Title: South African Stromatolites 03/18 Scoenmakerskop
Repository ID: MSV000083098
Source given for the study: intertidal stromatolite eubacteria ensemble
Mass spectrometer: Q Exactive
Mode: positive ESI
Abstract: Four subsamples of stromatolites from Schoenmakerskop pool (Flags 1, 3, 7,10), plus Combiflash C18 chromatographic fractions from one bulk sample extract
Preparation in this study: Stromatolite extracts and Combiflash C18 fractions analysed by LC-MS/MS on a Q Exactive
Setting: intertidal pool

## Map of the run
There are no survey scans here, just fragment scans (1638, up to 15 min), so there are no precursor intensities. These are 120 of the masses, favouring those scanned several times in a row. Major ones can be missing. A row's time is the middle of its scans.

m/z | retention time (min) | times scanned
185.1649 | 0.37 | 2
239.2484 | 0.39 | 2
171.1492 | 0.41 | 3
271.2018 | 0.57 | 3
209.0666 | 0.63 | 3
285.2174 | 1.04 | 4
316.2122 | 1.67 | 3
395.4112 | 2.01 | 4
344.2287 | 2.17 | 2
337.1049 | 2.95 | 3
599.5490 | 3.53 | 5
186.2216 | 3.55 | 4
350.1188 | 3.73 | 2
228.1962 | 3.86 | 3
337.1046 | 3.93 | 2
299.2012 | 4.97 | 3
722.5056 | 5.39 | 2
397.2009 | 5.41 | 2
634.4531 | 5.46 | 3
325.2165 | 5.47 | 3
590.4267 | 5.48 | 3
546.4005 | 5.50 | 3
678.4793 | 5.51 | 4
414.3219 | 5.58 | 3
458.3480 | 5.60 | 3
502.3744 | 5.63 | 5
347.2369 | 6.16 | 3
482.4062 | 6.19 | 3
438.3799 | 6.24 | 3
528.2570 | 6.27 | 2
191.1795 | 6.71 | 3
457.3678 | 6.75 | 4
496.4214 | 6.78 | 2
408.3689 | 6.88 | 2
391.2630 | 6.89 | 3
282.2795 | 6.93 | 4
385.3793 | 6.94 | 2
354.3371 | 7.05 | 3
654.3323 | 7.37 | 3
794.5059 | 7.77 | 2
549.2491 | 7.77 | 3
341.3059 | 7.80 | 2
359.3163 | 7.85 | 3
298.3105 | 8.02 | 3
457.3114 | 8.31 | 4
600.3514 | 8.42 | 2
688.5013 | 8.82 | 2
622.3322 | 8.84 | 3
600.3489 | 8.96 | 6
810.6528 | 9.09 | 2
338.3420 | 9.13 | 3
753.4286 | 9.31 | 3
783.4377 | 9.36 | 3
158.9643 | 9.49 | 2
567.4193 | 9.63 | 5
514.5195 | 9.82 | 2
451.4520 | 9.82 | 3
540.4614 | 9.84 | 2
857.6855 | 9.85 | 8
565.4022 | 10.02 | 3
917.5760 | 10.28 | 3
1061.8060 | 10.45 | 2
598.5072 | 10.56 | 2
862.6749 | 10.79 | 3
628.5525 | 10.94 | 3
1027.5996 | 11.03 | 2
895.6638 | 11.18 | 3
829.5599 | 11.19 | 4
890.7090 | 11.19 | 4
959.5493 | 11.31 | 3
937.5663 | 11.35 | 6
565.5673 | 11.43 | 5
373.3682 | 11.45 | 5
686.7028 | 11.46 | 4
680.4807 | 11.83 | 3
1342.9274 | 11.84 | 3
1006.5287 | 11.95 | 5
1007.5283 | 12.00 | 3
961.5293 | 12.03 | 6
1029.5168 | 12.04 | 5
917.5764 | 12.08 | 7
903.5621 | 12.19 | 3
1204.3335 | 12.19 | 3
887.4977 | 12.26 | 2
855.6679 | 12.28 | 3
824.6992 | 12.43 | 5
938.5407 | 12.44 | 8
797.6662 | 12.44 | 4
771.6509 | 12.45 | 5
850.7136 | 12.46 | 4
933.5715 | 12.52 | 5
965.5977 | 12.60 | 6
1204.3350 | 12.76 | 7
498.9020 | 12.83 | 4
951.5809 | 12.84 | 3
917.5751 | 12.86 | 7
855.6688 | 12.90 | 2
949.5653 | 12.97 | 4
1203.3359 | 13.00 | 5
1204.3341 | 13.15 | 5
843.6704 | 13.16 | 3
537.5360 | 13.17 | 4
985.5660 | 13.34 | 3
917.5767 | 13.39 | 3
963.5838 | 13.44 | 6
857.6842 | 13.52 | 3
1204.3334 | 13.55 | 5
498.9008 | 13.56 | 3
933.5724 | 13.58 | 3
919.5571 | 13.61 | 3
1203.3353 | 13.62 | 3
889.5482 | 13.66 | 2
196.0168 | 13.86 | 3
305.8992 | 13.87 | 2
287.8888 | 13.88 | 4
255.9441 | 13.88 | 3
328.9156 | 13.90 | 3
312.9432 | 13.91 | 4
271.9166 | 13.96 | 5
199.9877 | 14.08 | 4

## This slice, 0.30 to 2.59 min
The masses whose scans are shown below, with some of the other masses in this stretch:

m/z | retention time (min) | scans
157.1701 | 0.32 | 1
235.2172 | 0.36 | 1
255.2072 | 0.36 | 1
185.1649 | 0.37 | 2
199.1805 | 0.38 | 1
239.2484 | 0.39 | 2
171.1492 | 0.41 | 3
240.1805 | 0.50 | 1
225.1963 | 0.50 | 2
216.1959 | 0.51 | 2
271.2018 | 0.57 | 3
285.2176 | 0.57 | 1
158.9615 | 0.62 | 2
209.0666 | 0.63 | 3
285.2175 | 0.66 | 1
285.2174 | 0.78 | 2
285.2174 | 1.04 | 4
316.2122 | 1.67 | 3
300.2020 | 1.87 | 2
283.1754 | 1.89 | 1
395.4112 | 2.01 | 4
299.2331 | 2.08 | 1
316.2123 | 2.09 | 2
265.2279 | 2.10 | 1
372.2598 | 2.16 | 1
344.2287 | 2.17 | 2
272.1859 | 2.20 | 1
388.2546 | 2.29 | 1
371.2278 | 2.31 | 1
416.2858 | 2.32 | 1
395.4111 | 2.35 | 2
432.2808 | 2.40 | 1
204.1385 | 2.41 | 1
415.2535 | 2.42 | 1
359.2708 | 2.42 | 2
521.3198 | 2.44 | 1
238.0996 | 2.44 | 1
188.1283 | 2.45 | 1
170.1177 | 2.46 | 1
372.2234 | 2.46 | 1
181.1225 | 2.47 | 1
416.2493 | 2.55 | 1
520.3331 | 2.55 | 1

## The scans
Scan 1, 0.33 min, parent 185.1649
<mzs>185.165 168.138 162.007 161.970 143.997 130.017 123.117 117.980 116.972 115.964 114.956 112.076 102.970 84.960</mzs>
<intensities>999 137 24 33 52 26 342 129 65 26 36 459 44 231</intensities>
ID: Composition C10H21N2O+; not identified further.
Fragment ions: 112.076: C6H10NO+ (loss of C4H11N); 123.117: C9H15+ (loss of CH6N2O); 168.138: C10H18NO+ (loss of NH3); 185.165: C10H21N2O+ (precursor)

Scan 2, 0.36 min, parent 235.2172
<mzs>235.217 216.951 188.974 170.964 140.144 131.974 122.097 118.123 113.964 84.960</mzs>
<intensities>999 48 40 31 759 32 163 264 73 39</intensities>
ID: Composition C15H27N2+; not identified further.
Fragment ions: 122.097: C8H12N+; 140.144: C9H18N+ (loss of C6H9N); 235.217: C15H27N2+ (precursor)

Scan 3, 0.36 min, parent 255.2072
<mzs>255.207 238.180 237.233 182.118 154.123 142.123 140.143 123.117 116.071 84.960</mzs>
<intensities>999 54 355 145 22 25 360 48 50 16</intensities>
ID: Composition C14H27N2O2+; not identified further.
Fragment ions: 116.071: C5H10NO2+; 123.117: C9H15+; 140.143: C9H18N+; 142.123: C8H16NO+; 154.123: C9H16NO+; 182.118: C10H16NO2+ (loss of C4H11N); 238.180: C14H24NO2+ (loss of NH3); 255.207: C14H27N2O2+ (precursor)

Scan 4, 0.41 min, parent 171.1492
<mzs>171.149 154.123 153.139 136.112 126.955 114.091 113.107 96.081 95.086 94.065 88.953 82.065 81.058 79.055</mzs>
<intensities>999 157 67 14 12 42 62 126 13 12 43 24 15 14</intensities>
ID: Likely formula C9H18N2O ([M+H]+, ion C9H19N2O+).
Fragment ions: 79.055: C6H7+; 82.065: C5H8N+ (loss of C4H11NO); 94.065: C6H8N+; 95.086: C7H11+ (loss of C2H8N2O); 96.081: C6H10N+ (loss of C3H9NO); 113.107: C6H13N2+ (loss of C3H6O); 114.091: C6H12NO+ (loss of C3H7N); 136.112: C9H14N+ (loss of H2O + NH3); 153.139: C9H17N2+ (loss of H2O); 154.123: C9H16NO+ (loss of NH3); 171.149: C9H19N2O+ (precursor)

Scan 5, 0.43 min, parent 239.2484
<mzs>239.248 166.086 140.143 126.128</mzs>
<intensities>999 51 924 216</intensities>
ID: Likely formula C15H30N2 ([M+H]+, ion C15H31N2+).
Fragment ions: 126.128: C8H16N+; 140.143: C9H18N+ (loss of C6H13N); 239.248: C15H31N2+ (precursor)

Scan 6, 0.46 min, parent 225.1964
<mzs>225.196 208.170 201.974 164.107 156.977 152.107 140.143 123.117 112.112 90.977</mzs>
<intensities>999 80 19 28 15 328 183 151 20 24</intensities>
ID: Likely formula C13H24N2O ([M+H]+, ion C13H25N2O+).
Fragment ions: 112.112: C7H14N+; 123.117: C9H15+; 140.143: C9H18N+ (loss of C4H7NO); 152.107: C9H14NO+ (loss of C4H11N); 208.170: C13H22NO+ (loss of NH3); 225.196: C13H25N2O+ (precursor)
Ranked candidates for C13H24N2O [M+H]+: 47% C=C(C)C(=O)NC1CC(C)(C)NC(C)(C)C1; 20% 1-(2,2,6,6-tetramethylpiperidin-4-yl)pyrrolidin-2-one, CC1(C)CC(N2CCCC2=O)CC(C)(C)N1; 6% N-(2,2,6,6-tetramethylpiperidin-4-yl)but-2-enamide, CC=CC(=O)NC1CC(C)(C)NC(C)(C)C1; 4% CC1(C)CC(NC(=O)C2CC2)CC(C)(C)N1; 23% something else

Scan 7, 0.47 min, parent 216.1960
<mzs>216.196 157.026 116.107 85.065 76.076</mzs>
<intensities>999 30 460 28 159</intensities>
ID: Composition C12H26NO2+; not identified further.
Fragment ions: 76.076: C3H10NO+; 85.065: C5H9O+; 116.107: C6H14NO+; 216.196: C12H26NO2+ (precursor)

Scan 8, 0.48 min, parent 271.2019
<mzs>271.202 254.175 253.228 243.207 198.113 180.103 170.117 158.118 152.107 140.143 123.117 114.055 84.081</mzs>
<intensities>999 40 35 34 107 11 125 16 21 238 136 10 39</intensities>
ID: Likely formula C14H26N2O3 ([M+H]+, ion C14H27N2O3+).
Fragment ions: 84.081: C5H10N+; 114.055: C5H8NO2+; 123.117: C9H15+; 140.143: C9H18N+; 152.107: C9H14NO+; 158.118: C8H16NO2+; 170.117: C9H16NO2+; 198.113: C10H16NO3+ (loss of C4H11N); 243.207: C13H27N2O2+ (loss of CO); 254.175: C14H24NO3+ (loss of NH3); 271.202: C14H27N2O3+ (precursor)
Ranked candidates for C14H26N2O3 [M+H]+: 16% CC1(C)CC(N(C=O)CCCC(=O)O)CC(C)(C)N1 (in silico); 5% CC1(C)CC(NC(=O)CCCC(=O)O)CC(C)(C)N1; 79% something else

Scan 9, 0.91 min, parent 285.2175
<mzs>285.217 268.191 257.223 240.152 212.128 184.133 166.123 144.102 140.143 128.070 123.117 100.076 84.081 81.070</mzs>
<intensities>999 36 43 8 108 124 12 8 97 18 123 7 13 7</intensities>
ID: Tentative composition C15H29N2O3+.
Fragment ions: 81.070: C6H9+; 84.081: C5H10N+; 100.076: C5H10NO+; 123.117: C9H15+; 128.070: C6H10NO2+; 140.143: C9H18N+; 144.102: C7H14NO2+; 166.123: C10H16NO+; 184.133: C10H18NO2+; 212.128: C11H18NO3+ (loss of C4H11N); 257.223: C14H29N2O2+ (loss of CO); 268.191: C15H26NO3+ (loss of NH3); 285.217: C15H29N2O3+ (precursor)

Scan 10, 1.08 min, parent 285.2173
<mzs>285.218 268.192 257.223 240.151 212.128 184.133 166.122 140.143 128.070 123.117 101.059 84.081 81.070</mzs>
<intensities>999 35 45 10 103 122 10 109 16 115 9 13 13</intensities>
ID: Tentative composition C15H29N2O3+.
Fragment ions: 81.070: C6H9+; 84.081: C5H10N+; 101.059: C5H9O2+; 123.117: C9H15+; 128.070: C6H10NO2+; 140.143: C9H18N+; 166.122: C10H16NO+; 184.133: C10H18NO2+; 212.128: C11H18NO3+ (loss of C4H11N); 257.223: C14H29N2O2+ (loss of CO); 268.192: C15H26NO3+ (loss of NH3); 285.218: C15H29N2O3+ (precursor)

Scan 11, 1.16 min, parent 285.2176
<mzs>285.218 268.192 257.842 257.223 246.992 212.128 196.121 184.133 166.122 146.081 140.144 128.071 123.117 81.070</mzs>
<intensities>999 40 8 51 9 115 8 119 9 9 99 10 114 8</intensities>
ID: Tentative composition C15H29N2O3+.
Fragment ions: 81.070: C6H9+; 123.117: C9H15+; 128.071: C6H10NO2+; 140.144: C9H18N+; 146.081: C6H12NO3+; 184.133: C10H18NO2+; 212.128: C11H18NO3+ (loss of C4H11N); 257.223: C14H29N2O2+ (loss of CO); 285.218: C15H29N2O3+ (precursor)

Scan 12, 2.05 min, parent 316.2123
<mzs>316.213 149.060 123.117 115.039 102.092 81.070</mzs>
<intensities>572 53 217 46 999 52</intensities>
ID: Likely formula C16H29NO5 ([M+H]+, ion C16H30NO5+). Likely class: Fatty Acyls.
Fragment ions: 81.070: C6H9+; 102.092: C5H12NO+; 115.039: C5H7O3+; 123.117: C9H15+; 149.060: C9H9O2+; 316.213: C16H30NO5+ (precursor)
Ranked candidates for C16H29NO5 [M+H]+: 11% COC(=O)CCC(=O)OCCN1C(C)(C)CC(O)CC1(C)C; 3% CC1(C)CC(OC(=O)CCCC(=O)O)CC(C)(C)N1CCO (in silico); 3% COC(=O)CCC(=O)OC1CC(C)(C)N(CCO)C(C)(C)C1 (in silico); 83% something else

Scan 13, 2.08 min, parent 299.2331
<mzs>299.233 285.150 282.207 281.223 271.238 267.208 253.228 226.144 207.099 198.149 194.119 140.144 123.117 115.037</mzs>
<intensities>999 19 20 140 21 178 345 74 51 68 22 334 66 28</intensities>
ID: Composition C16H31N2O3+; not identified further. Likely class: Carboxylic acids and derivatives.
Fragment ions: 123.117: C9H15+; 140.144: C9H18N+; 198.149: C11H20NO2+; 226.144: C12H20NO3+ (loss of C4H11N); 253.228: C15H29N2O+ (loss of CH2O2); 267.208: C15H27N2O2+ (loss of CH4O); 271.238: C15H31N2O2+ (loss of CO); 281.223: C16H29N2O2+ (loss of H2O); 282.207: C16H28NO3+ (loss of NH3); 299.233: C16H31N2O3+ (precursor)

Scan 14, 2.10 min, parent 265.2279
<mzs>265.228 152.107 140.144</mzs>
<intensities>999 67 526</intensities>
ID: Likely formula C16H28N2O ([M+H]+, ion C16H29N2O+).
Fragment ions: 140.144: C9H18N+; 152.107: C9H14NO+; 265.228: C16H29N2O+ (precursor)

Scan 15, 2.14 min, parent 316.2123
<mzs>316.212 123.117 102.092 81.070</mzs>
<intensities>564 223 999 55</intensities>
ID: Likely formula C16H29NO5 ([M+H]+, ion C16H30NO5+).
Fragment ions: 81.070: C6H9+; 102.092: C5H12NO+; 123.117: C9H15+; 316.212: C16H30NO5+ (precursor)
Ranked candidates for C16H29NO5 [M+H]+: 11% COC(=O)CCC(=O)OCCN1C(C)(C)CC(O)CC1(C)C; 3% CC1(C)CC(OC(=O)CCCC(=O)O)CC(C)(C)N1CCO (in silico); 3% COC(=O)CCC(=O)OC1CC(C)(C)N(CCO)C(C)(C)C1 (in silico); 83% something else

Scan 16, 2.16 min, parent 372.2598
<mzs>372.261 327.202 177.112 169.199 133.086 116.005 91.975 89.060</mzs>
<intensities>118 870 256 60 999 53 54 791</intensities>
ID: Likely formula C16H34O8 ([M+NH4]+, ion C16H38NO8+). Likely class: Organooxygen compounds.
Fragment ions: 89.060: C4H9O2+; 133.086: C6H13O3+; 177.112: C8H17O4+; 327.202: C14H31O8+ (loss of C2H7N); 372.261: C16H38NO8+ (precursor)
Ranked candidates for C16H34O8 [M+NH4]+: 20% CCOCCOCCOCCOCCOCCOCCOCCO; 80% something else

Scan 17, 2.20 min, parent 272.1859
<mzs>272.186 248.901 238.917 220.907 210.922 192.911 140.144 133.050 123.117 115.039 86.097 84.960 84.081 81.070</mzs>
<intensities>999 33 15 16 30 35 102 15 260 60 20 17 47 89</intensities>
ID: Tentatively COC(=O)CCC(=O)OC1CC(C)(C)NC(C)(C)C1 or a related isomer (C14H25NO4, [M+H]+).
Fragment ions: 81.070: C6H9+; 84.081: C5H10N+; 86.097: C5H12N+; 115.039: C5H7O3+; 123.117: C9H15+; 133.050: C5H9O4+; 140.144: C9H18N+; 272.186: C14H26NO4+ (precursor)
Ranked candidates for C14H25NO4 [M+H]+: 38% COC(=O)CCC(=O)OC1CC(C)(C)NC(C)(C)C1; 37% CC1(C)CC(OC(=O)CCCC(=O)O)CC(C)(C)N1; 25% something else

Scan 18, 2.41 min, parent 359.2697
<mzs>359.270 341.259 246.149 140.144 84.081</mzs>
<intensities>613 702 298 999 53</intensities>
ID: Best formula C22H34N2O2 as [M+H]+; not identified further.
Fragment ions: 84.081: C5H10N+; 140.144: C9H18N+; 246.149: C15H20NO2+; 341.259: C22H33N2O+ (loss of H2O); 359.270: C22H35N2O2+ (precursor)

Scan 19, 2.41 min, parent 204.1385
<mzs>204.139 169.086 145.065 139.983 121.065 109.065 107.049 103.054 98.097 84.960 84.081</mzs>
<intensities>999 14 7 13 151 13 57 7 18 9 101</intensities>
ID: Composition C13H18NO+; not identified further.
Fragment ions: 84.081: C5H10N+; 98.097: C6H12N+; 103.054: C8H7+; 107.049: C7H7O+ (loss of C6H11N); 109.065: C7H9O+ (loss of C6H9N); 121.065: C8H9O+ (loss of C5H9N); 145.065: C10H9O+ (loss of C3H9N); 204.139: C13H18NO+ (precursor)

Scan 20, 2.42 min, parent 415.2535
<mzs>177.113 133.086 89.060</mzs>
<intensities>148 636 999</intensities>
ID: [M+H]+ of C18H38O10: Nonaethylene glycol, OCCOCCOCCOCCOCCOCCOCCOCCOCCO. Likely class: Organooxygen compounds.
Fragment ions: 89.060: C4H9O2+ (piece *CCOCCO); 133.086: C6H13O3+ (piece *CCOCCOCCO); 177.113: C8H17O4+ (piece *CCOCCOCCOCCO)
Ranked candidates for C18H38O10 [M+H]+: 92% Nonaethylene glycol, OCCOCCOCCOCCOCCOCCOCCOCCOCCO; 8% something else

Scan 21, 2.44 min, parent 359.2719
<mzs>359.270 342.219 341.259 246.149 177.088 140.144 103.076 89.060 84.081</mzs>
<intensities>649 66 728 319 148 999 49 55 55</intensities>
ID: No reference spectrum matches. No formula scored well. By mass alone: 140.144 C9H18N+, 89.060 C4H9O2+, 84.081 C5H10N+.

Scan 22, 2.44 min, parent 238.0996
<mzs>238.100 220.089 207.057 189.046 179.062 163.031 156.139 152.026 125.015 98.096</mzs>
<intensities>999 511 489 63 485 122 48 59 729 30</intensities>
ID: [M+H]+ of Ketamine (C13H16ClNO); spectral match. CNC1(c2ccccc2Cl)CCCCC1=O. Compound class: Benzene and substituted derivatives.
Fragment ions: 125.015: C7H6Cl+ chlorobenzyl; 152.026: C8H7ClN+ (loss of C5H10O); 163.031: C10H8Cl+ (loss of C3H9NO); 179.062: C11H12Cl+ (loss of C2H5NO); 189.046: C12H10Cl+; 207.057: C12H12ClO+ (loss of CH5N); 220.089: C13H15ClN+ (loss of H2O); 238.100: C13H17ClNO+ (precursor)

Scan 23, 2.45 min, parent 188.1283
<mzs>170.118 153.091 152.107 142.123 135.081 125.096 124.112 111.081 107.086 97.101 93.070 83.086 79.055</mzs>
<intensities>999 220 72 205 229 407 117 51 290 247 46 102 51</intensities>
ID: [M+H]+ of C9H17NO3; best candidate, uncertain: 9-amino-9-oxononanoic acid, NC(=O)CCCCCCCC(=O)O. Likely class: Fatty Acyls.
Fragment ions: 79.055: C6H7+; 83.086: C6H11+; 93.070: C7H9+; 97.101: C7H13+ (loss of C2H5NO3); 107.086: C8H11+; 111.081: C7H11O+ (loss of C2H7NO2); 124.112: C8H14N+ (loss of CH2O2 + H2O); 125.096: C8H13O+ (loss of CH5NO2); 135.081: C9H11O+ (loss of 2 H2O + NH3); 142.123: C8H16NO+ (loss of CH2O2); 152.107: C9H14NO+ (loss of 2 H2O); 153.091: C9H13O2+ (loss of H2O + NH3); 170.118: C9H16NO2+ (loss of H2O)
Ranked candidates for C9H17NO3 [M+H]+: 53% 9-amino-9-oxononanoic acid, NC(=O)CCCCCCCC(=O)O; 7% 8-amino-7-oxononanoic acid, CC(N)C(=O)CCCCCC(=O)O; 5% 8-amino-2-methyl-8-oxooctanoic acid, CC(CCCCCC(N)=O)C(=O)O; 35% something else

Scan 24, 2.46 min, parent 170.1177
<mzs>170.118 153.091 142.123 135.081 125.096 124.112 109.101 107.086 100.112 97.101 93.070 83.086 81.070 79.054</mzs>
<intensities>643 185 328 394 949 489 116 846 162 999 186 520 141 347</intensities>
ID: Appears at about the same time as scan 23, and the two masses fit one molecule, C9H17NO3, as [M+H]+ there and [M+H-H2O]+ here. So this ion is probably C9H16NO2+.
Fragment ions: 79.054: C6H7+ (loss of C3H9NO2); 81.070: C6H9+ (loss of C3H7NO2); 83.086: C6H11+ (loss of C3H5NO2); 93.070: C7H9+ (loss of C2H7NO2); 97.101: C7H13+ (loss of C2H3NO2); 100.112: C6H14N+ (loss of C3H2O2); 107.086: C8H11+ (loss of CH5NO2); 109.101: C8H13+ (loss of CH3NO2); 124.112: C8H14N+ (loss of CH2O2); 125.096: C8H13O+ (loss of CH3NO); 135.081: C9H11O+ (loss of H2O + NH3); 142.123: C8H16NO+ (loss of CO); 153.091: C9H13O2+ (loss of NH3); 170.118: C9H16NO2+ (precursor)

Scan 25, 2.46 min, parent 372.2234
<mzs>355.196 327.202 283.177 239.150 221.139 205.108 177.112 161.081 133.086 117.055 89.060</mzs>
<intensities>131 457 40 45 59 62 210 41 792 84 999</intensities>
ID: Likely formula C15H30O9 ([M+NH4]+, ion C15H34NO9+).
Fragment ions: 89.060: C4H9O2+; 117.055: C5H9O3+; 133.086: C6H13O3+; 161.081: C7H13O4+; 177.112: C8H17O4+; 221.139: C10H21O5+; 239.150: C10H23O6+; 327.202: C14H31O8+ (loss of CH3NO); 355.196: C15H31O9+ (loss of NH3)
Ranked candidates for C15H30O9 [M+NH4]+: 43% O=C(O)CCOCCOCCOCCOCCOCCOCCO; 9% COC(=O)COCCOCCOCCOCCOCCOCCO; 48% something else

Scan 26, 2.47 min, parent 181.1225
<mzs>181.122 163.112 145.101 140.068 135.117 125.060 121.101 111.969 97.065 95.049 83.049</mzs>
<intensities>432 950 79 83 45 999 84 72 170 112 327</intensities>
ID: Composition C11H17O2+; not identified further.
Fragment ions: 83.049: C5H7O+ (loss of C6H10O); 95.049: C6H7O+ (loss of C5H10O); 97.065: C6H9O+ (loss of C5H8O); 121.101: C9H13+ (loss of C2H4O2); 125.060: C7H9O2+ (loss of C4H8); 135.117: C10H15+ (loss of CH2O2); 145.101: C11H13+ (loss of 2 H2O); 163.112: C11H15O+ (loss of H2O); 181.122: C11H17O2+ (precursor)

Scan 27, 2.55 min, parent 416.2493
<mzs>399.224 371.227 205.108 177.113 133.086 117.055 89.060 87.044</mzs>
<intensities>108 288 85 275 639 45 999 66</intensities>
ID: Likely formula C17H34O10 ([M+NH4]+, ion C17H38NO10+).
Fragment ions: 87.044: C4H7O2+; 89.060: C4H9O2+; 117.055: C5H9O3+; 133.086: C6H13O3+; 177.113: C8H17O4+; 205.108: C9H17O5+; 371.227: C16H35O9+ (loss of CH3NO); 399.224: C17H35O10+ (loss of NH3)
Ranked candidates for C17H34O10 [M+NH4]+: 20% O=COCCOCCOCCOCCOCCOCCOCCOCCO (in silico); 80% something else

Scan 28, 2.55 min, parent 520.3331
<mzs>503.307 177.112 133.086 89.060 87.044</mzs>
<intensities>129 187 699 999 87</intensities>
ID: Putatively undecaethylene glycol (C22H46O12, [M+NH4]+): OCCOCCOCCOCCOCCOCCOCCOCCOCCOCCOCCO.
Fragment ions: 87.044: C4H7O2+; 89.060: C4H9O2+ (piece *CCOCCO); 133.086: C6H13O3+ (piece *CCOCCOCCO); 177.112: C8H17O4+ (piece *CCOCCOCCOCCO); 503.307: C22H47O12+ (loss of NH3)

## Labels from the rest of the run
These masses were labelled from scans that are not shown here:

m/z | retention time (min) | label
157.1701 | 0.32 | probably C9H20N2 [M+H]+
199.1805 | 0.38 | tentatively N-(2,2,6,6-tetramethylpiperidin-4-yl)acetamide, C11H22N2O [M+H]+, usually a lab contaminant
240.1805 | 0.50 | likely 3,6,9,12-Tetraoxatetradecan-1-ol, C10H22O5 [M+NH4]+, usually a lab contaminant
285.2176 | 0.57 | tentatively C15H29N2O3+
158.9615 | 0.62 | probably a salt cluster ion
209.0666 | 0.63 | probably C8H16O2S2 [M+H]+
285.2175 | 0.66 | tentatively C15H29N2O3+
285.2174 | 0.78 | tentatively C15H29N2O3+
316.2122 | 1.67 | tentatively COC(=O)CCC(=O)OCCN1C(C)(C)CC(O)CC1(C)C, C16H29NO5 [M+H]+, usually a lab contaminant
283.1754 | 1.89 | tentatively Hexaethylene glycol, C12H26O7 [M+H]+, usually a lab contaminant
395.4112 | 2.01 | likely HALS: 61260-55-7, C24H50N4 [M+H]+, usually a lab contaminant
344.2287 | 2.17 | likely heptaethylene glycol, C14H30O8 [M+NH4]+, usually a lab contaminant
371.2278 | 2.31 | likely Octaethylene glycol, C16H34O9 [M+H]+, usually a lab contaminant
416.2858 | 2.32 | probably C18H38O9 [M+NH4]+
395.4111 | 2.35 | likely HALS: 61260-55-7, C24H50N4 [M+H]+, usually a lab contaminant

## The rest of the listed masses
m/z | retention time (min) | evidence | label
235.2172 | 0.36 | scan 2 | C15H27N2+
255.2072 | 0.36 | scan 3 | C14H27N2O2+
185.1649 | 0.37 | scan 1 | C10H21N2O+
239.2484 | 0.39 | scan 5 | probably C15H30N2 [M+H]+
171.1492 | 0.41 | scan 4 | probably C9H18N2O [M+H]+
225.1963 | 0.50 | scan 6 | probably C13H24N2O [M+H]+
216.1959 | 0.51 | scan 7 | C12H26NO2+
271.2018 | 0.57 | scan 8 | probably C14H26N2O3 [M+H]+
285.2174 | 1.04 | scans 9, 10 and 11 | tentatively C15H29N2O3+
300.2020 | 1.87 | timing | probably [M+NH4]+ of the molecule that gives 283.1754 (tentatively Hexaethylene glycol), usually a lab contaminant
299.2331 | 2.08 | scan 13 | C16H31N2O3+
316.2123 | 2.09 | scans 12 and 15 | probably C16H29NO5 [M+H]+
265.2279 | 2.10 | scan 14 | probably C16H28N2O [M+H]+
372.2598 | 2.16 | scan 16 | probably C16H34O8 [M+NH4]+
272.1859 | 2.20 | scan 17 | tentatively COC(=O)CCC(=O)OC1CC(C)(C)NC(C)(C)C1 or an isomer, C14H25NO4 [M+H]+, usually a lab contaminant
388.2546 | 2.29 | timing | probably [M+NH4]+ of the molecule that gives 371.2278 (likely Octaethylene glycol), usually a lab contaminant
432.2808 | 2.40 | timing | probably [M+NH4]+ of the molecule that gives 415.2535 (Nonaethylene glycol), usually a lab contaminant
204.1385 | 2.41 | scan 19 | C13H18NO+
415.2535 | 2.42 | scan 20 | Nonaethylene glycol, C18H38O10 [M+H]+, usually a lab contaminant
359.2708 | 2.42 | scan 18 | probably C22H34N2O2 [M+H]+
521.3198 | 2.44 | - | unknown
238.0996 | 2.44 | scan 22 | putatively Ketamine, C13H16ClNO [M+H]+
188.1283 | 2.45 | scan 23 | tentatively 9-amino-9-oxononanoic acid, C9H17NO3 [M+H]+
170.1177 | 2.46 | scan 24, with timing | probably [M+H-H2O]+ of the molecule that gives 188.1283 (tentatively 9-amino-9-oxononanoic acid)
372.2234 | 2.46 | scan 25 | probably C15H30O9 [M+NH4]+
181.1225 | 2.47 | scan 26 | C11H17O2+
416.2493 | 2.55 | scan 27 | probably C17H34O10 [M+NH4]+
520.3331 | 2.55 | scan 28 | putatively undecaethylene glycol, C22H46O12 [M+NH4]+, usually a lab contaminant

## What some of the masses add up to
- At 1.89 min, 2 masses probably come from one molecule, tentatively Hexaethylene glycol (C12H26O7), usually a lab contaminant: 283.1754 [M+H]+ and 300.2020 [M+NH4]+.
- At 2.31 min, 2 masses probably come from one molecule, likely Octaethylene glycol (C16H34O9), usually a lab contaminant: 371.2278 [M+H]+ and 388.2546 [M+NH4]+.
- At 2.42 min, 2 masses probably come from one molecule, Nonaethylene glycol (C18H38O10), usually a lab contaminant: 415.2535 [M+H]+ and 432.2808 [M+NH4]+.
- At 2.45 min, 2 masses probably come from one molecule, tentatively 9-amino-9-oxononanoic acid (C9H17NO3): 188.1283 [M+H]+ and 170.1177 [M+H-H2O]+.